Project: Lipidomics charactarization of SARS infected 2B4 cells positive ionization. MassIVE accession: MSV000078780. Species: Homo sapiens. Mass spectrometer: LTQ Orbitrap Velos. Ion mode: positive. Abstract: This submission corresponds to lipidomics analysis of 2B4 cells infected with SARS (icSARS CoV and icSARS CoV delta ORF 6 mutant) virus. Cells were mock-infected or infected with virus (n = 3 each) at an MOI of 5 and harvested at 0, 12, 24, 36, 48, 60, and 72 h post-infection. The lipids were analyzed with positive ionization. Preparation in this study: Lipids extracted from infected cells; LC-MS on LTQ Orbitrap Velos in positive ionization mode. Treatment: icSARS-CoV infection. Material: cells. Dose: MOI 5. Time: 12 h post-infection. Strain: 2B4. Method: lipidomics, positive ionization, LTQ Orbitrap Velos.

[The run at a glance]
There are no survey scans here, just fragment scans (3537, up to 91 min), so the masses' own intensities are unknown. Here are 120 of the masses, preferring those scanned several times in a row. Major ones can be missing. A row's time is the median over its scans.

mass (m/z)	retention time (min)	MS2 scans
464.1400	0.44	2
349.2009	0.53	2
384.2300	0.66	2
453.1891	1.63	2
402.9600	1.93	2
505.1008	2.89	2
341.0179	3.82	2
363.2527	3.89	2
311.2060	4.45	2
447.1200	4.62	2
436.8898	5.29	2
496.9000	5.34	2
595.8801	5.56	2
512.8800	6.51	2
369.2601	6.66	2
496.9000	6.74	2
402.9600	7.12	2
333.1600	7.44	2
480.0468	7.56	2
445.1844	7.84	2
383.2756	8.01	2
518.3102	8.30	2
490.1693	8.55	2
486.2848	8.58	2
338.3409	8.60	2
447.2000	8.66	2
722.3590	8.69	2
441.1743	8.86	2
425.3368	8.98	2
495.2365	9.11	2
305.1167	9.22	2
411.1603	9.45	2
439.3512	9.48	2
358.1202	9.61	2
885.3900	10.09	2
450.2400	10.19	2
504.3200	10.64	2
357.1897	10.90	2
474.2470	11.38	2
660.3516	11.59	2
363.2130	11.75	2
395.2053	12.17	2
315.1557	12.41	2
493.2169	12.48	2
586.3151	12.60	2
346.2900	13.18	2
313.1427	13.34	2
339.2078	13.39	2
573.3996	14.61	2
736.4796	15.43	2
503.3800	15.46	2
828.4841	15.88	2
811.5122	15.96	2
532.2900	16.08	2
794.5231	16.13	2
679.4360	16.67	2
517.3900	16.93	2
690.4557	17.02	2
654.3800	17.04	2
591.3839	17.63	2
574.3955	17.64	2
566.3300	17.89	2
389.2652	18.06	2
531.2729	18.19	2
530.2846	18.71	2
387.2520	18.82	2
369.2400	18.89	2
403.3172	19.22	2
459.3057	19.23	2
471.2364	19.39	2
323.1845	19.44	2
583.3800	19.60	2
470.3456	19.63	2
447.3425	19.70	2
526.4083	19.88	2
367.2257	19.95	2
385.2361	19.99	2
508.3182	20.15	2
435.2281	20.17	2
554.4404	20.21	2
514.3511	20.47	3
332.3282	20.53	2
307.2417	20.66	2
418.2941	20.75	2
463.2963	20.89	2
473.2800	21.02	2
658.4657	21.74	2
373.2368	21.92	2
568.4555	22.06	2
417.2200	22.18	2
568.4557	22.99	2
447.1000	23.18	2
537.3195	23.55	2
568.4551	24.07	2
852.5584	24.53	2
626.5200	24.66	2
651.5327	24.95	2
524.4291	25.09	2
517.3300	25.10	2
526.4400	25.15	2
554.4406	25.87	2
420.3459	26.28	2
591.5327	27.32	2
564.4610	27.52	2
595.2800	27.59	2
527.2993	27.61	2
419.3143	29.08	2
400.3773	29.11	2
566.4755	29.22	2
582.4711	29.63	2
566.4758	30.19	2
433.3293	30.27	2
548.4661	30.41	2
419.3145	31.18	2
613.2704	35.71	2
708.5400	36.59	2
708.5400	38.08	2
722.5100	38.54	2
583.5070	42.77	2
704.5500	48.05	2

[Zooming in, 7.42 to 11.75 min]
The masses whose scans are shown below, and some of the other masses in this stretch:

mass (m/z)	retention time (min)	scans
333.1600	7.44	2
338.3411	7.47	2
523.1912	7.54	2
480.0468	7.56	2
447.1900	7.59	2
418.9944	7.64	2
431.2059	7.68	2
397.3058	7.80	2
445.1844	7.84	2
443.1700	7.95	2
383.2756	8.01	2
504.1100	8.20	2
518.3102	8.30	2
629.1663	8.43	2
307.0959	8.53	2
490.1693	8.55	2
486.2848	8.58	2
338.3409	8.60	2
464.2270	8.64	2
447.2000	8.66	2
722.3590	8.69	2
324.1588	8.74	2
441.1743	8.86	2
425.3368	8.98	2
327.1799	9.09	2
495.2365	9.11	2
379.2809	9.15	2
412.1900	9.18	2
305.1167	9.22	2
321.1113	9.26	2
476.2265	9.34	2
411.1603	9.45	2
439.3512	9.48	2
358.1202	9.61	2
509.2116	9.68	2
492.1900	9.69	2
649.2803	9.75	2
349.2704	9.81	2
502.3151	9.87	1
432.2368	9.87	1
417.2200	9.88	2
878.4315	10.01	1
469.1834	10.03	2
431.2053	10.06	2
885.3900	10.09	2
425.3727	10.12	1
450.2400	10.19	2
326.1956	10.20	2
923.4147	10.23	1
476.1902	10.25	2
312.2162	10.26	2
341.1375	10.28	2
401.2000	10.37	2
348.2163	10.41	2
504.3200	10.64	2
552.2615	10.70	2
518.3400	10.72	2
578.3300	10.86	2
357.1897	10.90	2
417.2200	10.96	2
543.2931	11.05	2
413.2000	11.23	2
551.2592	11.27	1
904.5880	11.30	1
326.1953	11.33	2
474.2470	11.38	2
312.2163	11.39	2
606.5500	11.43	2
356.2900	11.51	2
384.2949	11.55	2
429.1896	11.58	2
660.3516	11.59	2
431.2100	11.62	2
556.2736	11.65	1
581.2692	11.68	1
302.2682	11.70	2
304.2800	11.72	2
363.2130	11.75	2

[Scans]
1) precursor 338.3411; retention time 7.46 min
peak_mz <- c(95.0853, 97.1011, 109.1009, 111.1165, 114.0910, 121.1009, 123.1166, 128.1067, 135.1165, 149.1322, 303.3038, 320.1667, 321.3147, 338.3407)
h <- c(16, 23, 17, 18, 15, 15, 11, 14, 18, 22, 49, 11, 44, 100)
Ion C22H44NO+, likely [M+H]+ of C22H43NO; structure open. Confidence 0.97. Class: Fatty Acyls.
Fragment ions: m/z 95.0853 C7H11+; m/z 97.1011 C7H13+; m/z 109.1009 C8H13+; m/z 111.1165 C8H15+; m/z 114.0910 C6H12NO+; m/z 121.1009 C9H13+; m/z 123.1166 C9H15+; m/z 128.1067 C7H14NO+; m/z 135.1165 C10H15+; m/z 149.1322 C11H17+; m/z 303.3038 C22H39+; m/z 321.3147 C22H41O+; m/z 338.3407 C22H44NO+ (precursor)

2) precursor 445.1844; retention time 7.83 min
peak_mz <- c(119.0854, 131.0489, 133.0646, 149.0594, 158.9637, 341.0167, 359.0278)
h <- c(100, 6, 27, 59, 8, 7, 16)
Ion C24H29O8+, likely [M+H]+ of C24H28O8; structure open. Confidence 0.91.
Fragment ions: m/z 119.0854 C9H11+; m/z 131.0489 C9H7O+; m/z 133.0646 C9H9O+; m/z 149.0594 C9H9O2+

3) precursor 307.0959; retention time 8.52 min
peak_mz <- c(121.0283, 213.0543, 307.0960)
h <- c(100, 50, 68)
Ion C19H15O4+, likely [M+H]+ of C19H14O4; structure open. Confidence 0.92. Class: Benzene and substituted derivatives.
Candidates for C19H14O4 [M+H]+, with the chance of each: O=C(c1ccc(O)cc1)c1ccc(O)cc1-c1ccc(O)cc1 (0.16); [4-(4-hydroxyphenoxy)phenyl]-(4-hydroxyphenyl)methanone, O=C(c1ccc(O)cc1)c1ccc(Oc2ccc(O)cc2)cc1 (0.04); other (0.80)
Fragment ions: m/z 121.0283 C7H5O2+; m/z 213.0543 C13H9O3+; m/z 307.0960 C19H15O4+ (precursor)

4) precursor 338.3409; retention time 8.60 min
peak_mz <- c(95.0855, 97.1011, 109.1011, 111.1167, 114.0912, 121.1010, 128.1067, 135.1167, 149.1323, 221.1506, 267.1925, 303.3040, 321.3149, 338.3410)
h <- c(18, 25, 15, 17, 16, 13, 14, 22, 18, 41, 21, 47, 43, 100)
Ion C22H44NO+, likely [M+H]+ of C22H43NO; structure open. Confidence 0.95. Class: Fatty Acyls.
Fragment ions: m/z 95.0855 C7H11+; m/z 97.1011 C7H13+; m/z 109.1011 C8H13+; m/z 111.1167 C8H15+; m/z 114.0912 C6H12NO+; m/z 121.1010 C9H13+; m/z 128.1067 C7H14NO+; m/z 135.1167 C10H15+; m/z 149.1323 C11H17+; m/z 303.3040 C22H39+; m/z 321.3149 C22H41O+; m/z 338.3410 C22H44NO+ (precursor)

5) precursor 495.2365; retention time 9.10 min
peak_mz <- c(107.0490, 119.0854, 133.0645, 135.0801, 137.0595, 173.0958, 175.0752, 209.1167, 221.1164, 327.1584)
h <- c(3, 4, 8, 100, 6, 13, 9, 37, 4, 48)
Ion C29H35O7+, likely [M+H]+ of C29H34O7; structure open. Confidence 0.94. Class: Benzene and substituted derivatives.
Candidates for C29H34O7 [M+H]+, with the chance of each: CC(=O)c1ccc(OCC(O)COc2ccc(C(C)(C)c3ccc(OCC(O)CO)cc3)cc2)cc1 (in silico) (0.21); other (0.79)
Fragment ions: m/z 133.0645 C9H9O+; m/z 135.0801 C9H11O+; m/z 137.0595 C8H9O2+; m/z 173.0958 C12H13O+; m/z 175.0752 C11H11O2+; m/z 209.1167 C12H17O3+; m/z 327.1584 C20H23O4+

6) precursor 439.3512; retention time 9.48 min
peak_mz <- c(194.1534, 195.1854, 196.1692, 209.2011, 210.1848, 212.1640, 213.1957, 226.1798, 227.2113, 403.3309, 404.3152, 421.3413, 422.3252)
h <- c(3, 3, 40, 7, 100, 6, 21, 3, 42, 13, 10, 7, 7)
Ion formula C25H47N2O4+; adduct and structure open. Confidence 0.94.
Fragment ions: m/z 196.1692 C12H22NO+; m/z 209.2011 C13H25N2+; m/z 210.1848 C13H24NO+; m/z 212.1640 C12H22NO2+; m/z 213.1957 C12H25N2O+; m/z 227.2113 C13H27N2O+; m/z 403.3309 C25H43N2O2+; m/z 404.3152 C25H42NO3+; m/z 421.3413 C25H45N2O3+; m/z 422.3252 C25H44NO4+

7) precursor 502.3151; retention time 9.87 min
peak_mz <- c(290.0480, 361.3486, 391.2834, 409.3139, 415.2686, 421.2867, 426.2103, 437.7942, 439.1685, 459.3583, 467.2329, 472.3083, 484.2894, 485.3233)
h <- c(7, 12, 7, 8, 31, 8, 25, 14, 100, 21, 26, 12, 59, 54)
Best ion formula, uncertain: C29H44NO6+. This scan alone may not settle the call. Much of the strong signal is not assigned to this ion.

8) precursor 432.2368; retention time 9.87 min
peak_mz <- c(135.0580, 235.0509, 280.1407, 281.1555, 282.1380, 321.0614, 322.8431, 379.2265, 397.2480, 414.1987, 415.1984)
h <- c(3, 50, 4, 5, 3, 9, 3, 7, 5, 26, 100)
Best ion formula, uncertain: C24H34NO6+. This scan alone may not settle the call.

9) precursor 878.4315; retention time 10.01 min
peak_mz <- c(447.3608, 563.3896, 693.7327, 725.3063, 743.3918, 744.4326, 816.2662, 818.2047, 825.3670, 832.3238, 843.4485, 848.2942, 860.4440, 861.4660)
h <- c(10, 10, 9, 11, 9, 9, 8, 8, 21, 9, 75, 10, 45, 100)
Best ion formula, uncertain: C48H64NO14+. This ion alone may not settle the call. Much of the strong signal is not assigned to this ion.

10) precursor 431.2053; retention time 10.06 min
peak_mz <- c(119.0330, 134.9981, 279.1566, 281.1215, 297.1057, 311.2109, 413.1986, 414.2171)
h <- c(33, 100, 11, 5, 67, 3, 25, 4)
No annotation.

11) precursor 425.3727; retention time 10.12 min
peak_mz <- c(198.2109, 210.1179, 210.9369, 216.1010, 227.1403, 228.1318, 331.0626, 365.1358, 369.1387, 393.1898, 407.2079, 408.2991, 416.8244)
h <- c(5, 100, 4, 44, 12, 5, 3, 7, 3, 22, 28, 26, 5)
Best ion formula, uncertain: C25H49N2O3+. This scan alone may not settle the call. Much of the strong signal is not assigned to this ion.

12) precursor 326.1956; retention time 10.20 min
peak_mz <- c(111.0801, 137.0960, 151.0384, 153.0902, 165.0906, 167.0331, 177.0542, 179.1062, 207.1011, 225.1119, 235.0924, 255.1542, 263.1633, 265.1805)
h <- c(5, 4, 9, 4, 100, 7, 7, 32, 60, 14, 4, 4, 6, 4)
Ion formula C17H28NO5+; adduct and structure open. Confidence 0.95.
Fragment ions: m/z 111.0801 C7H11O+; m/z 137.0960 C9H13O+; m/z 151.0384 C8H7O3+; m/z 153.0902 C9H13O2+; m/z 165.0906 C10H13O2+; m/z 167.0331 C8H7O4+; m/z 177.0542 C10H9O3+; m/z 179.1062 C11H15O2+; m/z 207.1011 C12H15O3+; m/z 225.1119 C12H17O4+; m/z 263.1633 C16H23O3+; m/z 265.1805 C16H25O3+

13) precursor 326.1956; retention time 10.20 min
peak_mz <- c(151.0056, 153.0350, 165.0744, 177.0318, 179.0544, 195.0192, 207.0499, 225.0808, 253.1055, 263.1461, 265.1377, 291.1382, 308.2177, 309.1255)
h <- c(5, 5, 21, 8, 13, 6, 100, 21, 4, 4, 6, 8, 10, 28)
Ion formula C17H28NO5+; adduct and structure open. This scan alone may not settle the call. Much of the strong signal is not assigned to this ion.

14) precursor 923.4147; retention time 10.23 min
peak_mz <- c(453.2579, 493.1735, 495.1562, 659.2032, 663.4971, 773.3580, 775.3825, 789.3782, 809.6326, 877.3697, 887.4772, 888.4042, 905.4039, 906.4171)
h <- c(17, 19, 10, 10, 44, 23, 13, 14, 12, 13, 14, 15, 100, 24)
Losses from the precursor: H2O to 905.4039, C2H6O to 877.3697.

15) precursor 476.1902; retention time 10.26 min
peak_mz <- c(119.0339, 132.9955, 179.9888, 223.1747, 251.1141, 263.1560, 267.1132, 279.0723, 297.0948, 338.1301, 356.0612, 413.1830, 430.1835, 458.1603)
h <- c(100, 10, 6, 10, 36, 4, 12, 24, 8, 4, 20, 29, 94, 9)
Best ion formula, uncertain: C24H30NO9+. This scan alone may not settle the call. Confidence 0.75.
Fragment ions: m/z 119.0339 C4H7O4+; m/z 251.1141 C13H17NO4+•; m/z 279.0723 C10H15O9+; m/z 297.0948 C14H17O7+; m/z 413.1830 C23H27NO6+•; m/z 430.1835 C23H28NO7+

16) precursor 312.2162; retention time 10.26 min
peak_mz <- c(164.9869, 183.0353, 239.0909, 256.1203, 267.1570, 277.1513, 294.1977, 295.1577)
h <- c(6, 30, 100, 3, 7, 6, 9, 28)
Ion formula C17H30NO4+; adduct and structure open. This scan alone may not settle the call. Much of the strong signal is not assigned to this ion.

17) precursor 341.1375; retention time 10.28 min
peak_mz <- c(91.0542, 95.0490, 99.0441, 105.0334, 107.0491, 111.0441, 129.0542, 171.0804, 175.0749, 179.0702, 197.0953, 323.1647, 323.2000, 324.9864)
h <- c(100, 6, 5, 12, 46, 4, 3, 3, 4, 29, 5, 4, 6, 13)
Ion C20H21O5+, likely [M+H]+ of C20H20O5; structure open. Confidence 0.98.
Fragment ions: m/z 91.0542 C7H7+; m/z 95.0490 C6H7O+; m/z 99.0441 C5H7O2+; m/z 105.0334 C7H5O+; m/z 107.0491 C7H7O+; m/z 111.0441 C6H7O2+; m/z 175.0749 C11H11O2+; m/z 179.0702 C10H11O3+; m/z 197.0953 C14H13O+

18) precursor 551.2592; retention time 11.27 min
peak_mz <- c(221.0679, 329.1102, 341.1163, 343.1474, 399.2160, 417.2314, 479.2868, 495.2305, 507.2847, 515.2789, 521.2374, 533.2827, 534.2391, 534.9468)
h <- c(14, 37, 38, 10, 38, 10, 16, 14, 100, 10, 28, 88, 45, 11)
Best ion formula, uncertain: C30H40NaO8+. This scan alone may not settle the call.

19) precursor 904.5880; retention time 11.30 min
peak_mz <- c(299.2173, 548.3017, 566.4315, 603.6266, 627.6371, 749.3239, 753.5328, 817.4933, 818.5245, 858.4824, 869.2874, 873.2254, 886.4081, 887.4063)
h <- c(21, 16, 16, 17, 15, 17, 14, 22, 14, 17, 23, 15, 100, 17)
Best ion formula, uncertain: C47H87NO13P+.

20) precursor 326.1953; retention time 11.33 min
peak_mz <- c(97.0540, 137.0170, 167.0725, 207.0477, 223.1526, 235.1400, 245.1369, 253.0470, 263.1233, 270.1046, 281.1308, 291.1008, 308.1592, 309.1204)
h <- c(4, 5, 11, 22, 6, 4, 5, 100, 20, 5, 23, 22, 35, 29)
Ion formula C17H28NO5+; adduct and structure open. This scan alone may not settle the call. Much of the strong signal is not assigned to this ion.

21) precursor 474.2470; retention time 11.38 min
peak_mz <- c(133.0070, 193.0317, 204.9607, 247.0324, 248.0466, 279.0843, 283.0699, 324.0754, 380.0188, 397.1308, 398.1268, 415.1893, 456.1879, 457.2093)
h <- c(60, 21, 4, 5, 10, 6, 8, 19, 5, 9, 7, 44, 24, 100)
Best ion formula, uncertain: C26H36NO7+. This scan alone may not settle the call. Much of the strong signal is not assigned to this ion.

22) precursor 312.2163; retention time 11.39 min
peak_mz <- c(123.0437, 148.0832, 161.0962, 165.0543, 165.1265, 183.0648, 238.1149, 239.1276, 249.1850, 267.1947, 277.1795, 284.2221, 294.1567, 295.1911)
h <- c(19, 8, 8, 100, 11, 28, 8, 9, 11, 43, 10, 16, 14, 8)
Ion C17H30NO4+, likely [M+NH4]+ of C17H26O4; structure open. Confidence 0.85.
Fragment ions: m/z 123.0437 C7H7O2+; m/z 161.0962 C11H13O+; m/z 165.0543 C9H9O3+; m/z 165.1265 C11H17O+; m/z 183.0648 C9H11O4+; m/z 239.1276 C13H19O4+; m/z 249.1850 C16H25O2+; m/z 267.1947 C16H27O3+; m/z 277.1795 C17H25O3+; m/z 284.2221 C16H30NO3+; m/z 295.1911 C17H27O4+

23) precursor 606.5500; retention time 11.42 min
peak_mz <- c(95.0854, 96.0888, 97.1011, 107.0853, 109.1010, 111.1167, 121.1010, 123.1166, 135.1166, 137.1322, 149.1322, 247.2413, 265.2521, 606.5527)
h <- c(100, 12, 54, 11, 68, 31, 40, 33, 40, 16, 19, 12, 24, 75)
Fragments with one fitting formula: 149.1322 C11H17+, 137.1322 C10H17+, 135.1166 C10H15+, 123.1166 C9H15+, 121.1010 C9H13+, 111.1167 C8H15+, 109.1010 C8H13+, 107.0853 C8H11+, 97.1011 C7H13+, 95.0854 C7H11+.

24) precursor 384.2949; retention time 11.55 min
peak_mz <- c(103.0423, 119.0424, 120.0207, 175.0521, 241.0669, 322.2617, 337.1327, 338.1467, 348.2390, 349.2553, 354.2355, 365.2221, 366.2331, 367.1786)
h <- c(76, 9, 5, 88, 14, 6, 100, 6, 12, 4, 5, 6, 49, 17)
Ion formula C18H42NO7+; adduct and structure open. This scan alone may not settle the call. Much of the strong signal is not assigned to this ion.

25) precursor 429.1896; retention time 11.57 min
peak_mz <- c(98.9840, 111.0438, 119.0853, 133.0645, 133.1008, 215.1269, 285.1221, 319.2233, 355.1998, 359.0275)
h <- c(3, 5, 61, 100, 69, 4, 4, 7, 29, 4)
Best ion formula, uncertain: C24H29O7+. Confidence 0.64.
Fragment ions: m/z 111.0438 C6H7O2+; m/z 119.0853 C9H11+; m/z 133.0645 C9H9O+; m/z 133.1008 C10H13+

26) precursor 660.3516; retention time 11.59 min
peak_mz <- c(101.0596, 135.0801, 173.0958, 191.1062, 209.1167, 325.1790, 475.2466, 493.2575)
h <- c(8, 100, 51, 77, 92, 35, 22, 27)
[M+NH4]+ of C39H46O8, probably CC(C)(c1ccc(OCC(O)CO)cc1)c1ccc(OCC(O)COc2ccc(C(C)(C)c3ccc(OCC4CO4)cc3)cc2)cc1. Confidence 0.77. Class: Benzene and substituted derivatives.
Candidates for C39H46O8 [M+NH4]+, with the chance of each: CC(C)(c1ccc(OCC(O)CO)cc1)c1ccc(OCC(O)COc2ccc(C(C)(C)c3ccc(OCC4CO4)cc3)cc2)cc1 (0.77); other (0.23)
Fragment ions: m/z 101.0596 C5H9O2+; m/z 135.0801 C9H11O+; m/z 173.0958 C12H13O+; m/z 191.1062 C12H15O2+ (*C(C)(C)c1ccc(OCC2CO2)cc1); m/z 209.1167 C12H17O3+ (*C(C)(C)c1ccc(OCC(O)CO)cc1); m/z 325.1790 C21H25O3+; m/z 475.2466 C30H35O5+; m/z 493.2575 C30H37O6+

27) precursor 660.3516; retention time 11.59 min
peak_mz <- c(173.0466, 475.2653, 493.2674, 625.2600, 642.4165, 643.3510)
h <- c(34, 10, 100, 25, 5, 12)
Ion formula C39H50NO8+; adduct and structure open. Confidence 0.96. Class: Benzene and substituted derivatives. This scan alone may not settle the call.
Fragment ions: m/z 173.0466 C10H7NO2+•; m/z 475.2653 C27H39O7+; m/z 493.2674 C26H39NO8+•; m/z 643.3510 C39H49NO7+•

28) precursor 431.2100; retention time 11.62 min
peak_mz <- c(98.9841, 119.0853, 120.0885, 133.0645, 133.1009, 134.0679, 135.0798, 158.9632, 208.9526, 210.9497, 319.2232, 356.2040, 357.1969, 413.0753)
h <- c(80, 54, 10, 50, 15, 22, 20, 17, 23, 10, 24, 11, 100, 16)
Fragments with one fitting formula: 133.1009 C10H13+, 119.0853 C9H11+.

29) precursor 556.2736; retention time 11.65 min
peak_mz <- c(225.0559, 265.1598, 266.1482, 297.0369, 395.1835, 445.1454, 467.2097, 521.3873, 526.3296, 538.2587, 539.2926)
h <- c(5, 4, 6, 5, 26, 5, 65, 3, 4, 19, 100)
Best ion formula, uncertain: C27H42NO11+. This scan alone may not settle the call.

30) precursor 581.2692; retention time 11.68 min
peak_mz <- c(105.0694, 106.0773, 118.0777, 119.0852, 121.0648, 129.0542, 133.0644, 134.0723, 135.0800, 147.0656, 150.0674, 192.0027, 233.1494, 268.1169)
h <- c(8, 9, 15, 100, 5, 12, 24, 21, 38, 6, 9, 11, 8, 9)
Fragments with one fitting formula: 119.0852 C9H11+, 105.0694 C8H9+.

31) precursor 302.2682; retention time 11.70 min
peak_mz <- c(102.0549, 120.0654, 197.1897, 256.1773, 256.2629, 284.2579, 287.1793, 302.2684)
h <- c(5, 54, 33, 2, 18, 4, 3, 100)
[M+H]+ of C17H35NO3; a weak lead is CCCCCCCCCCCCCNC(C(=O)O)C(C)O or something close to it. Confidence 0.68. Class: Carboxylic acids and derivatives.
Fragment ions: m/z 102.0549 C4H8NO2+; m/z 120.0654 C4H10NO3+; m/z 197.1897 C13H25O+; m/z 256.2629 C16H34NO+; m/z 284.2579 C17H34NO2+; m/z 302.2684 C17H36NO3+ (precursor)

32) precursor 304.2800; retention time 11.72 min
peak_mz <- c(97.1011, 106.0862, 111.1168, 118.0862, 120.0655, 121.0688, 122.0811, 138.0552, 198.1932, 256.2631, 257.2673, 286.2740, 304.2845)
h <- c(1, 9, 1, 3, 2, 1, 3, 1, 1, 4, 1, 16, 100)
Fragments with one fitting formula: 97.1011 C7H13+.

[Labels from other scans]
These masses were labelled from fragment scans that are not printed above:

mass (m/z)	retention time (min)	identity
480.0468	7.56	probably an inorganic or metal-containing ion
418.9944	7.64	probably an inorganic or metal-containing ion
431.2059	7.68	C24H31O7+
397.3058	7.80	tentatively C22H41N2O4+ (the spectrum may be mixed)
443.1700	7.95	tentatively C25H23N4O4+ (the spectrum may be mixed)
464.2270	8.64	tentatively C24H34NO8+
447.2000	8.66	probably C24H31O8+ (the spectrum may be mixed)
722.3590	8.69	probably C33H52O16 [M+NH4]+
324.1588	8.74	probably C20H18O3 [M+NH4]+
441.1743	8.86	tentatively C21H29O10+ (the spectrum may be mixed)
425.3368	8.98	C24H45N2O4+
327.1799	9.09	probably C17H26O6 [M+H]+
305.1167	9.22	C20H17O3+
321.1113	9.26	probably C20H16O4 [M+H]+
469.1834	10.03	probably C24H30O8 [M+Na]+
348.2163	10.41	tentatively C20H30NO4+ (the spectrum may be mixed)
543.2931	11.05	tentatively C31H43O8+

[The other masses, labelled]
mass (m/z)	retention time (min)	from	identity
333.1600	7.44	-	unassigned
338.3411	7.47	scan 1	probably C22H43NO [M+H]+
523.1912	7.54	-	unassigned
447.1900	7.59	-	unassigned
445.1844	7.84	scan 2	probably C24H28O8 [M+H]+
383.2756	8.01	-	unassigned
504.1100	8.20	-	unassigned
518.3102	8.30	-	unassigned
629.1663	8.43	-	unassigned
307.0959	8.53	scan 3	probably C19H14O4 [M+H]+
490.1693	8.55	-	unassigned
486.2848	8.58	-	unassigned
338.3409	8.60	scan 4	probably C22H43NO [M+H]+
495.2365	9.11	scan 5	probably C29H34O7 [M+H]+
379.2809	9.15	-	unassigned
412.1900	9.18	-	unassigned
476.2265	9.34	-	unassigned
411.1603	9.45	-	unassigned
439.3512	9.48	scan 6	C25H47N2O4+
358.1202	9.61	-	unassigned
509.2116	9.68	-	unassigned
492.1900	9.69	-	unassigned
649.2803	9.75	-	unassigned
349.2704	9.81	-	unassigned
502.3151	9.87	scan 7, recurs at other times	tentatively C29H44NO6+ (the spectrum may be mixed) (perhaps background, or a peak's tail)
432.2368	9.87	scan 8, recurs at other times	tentatively C24H34NO6+ (perhaps background, or a peak's tail)
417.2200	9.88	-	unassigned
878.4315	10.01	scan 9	tentatively C48H64NO14+ (the spectrum may be mixed)
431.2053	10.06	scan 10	unassigned
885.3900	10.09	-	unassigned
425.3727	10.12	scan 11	tentatively C25H49N2O3+ (the spectrum may be mixed)
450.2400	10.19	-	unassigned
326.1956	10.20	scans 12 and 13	C17H28NO5+
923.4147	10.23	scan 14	unassigned
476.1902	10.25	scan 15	tentatively C24H30NO9+
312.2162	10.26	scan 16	probably C17H30NO4+ (the spectrum may be mixed)
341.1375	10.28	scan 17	probably C20H20O5 [M+H]+
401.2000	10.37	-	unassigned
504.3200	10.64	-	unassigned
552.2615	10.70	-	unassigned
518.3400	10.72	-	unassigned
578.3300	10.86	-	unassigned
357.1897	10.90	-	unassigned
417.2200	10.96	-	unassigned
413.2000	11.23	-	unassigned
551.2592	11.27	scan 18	tentatively C30H40NaO8+
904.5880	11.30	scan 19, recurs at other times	tentatively C47H87NO13P+ (perhaps background, or a peak's tail)
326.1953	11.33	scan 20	probably C17H28NO5+ (the spectrum may be mixed)
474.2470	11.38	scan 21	tentatively C26H36NO7+ (the spectrum may be mixed)
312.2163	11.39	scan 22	probably C17H26O4 [M+NH4]+
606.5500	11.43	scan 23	unassigned
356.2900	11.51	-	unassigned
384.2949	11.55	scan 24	probably C18H42NO7+ (the spectrum may be mixed)
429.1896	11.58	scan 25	tentatively C24H29O7+
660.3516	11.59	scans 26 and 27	likely CC(C)(c1ccc(OCC(O)CO)cc1)c1ccc(OCC(O)COc2ccc(C(C)(C)c3ccc(OCC4CO4)cc3)cc2)cc1, C39H46O8 [M+NH4]+, usually a lab contaminant
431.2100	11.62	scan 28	unassigned
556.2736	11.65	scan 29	tentatively C27H42NO11+
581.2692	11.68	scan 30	unassigned
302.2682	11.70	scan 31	tentatively CCCCCCCCCCCCCNC(C(=O)O)C(C)O or an isomer, C17H35NO3 [M+H]+
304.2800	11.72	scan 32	unassigned
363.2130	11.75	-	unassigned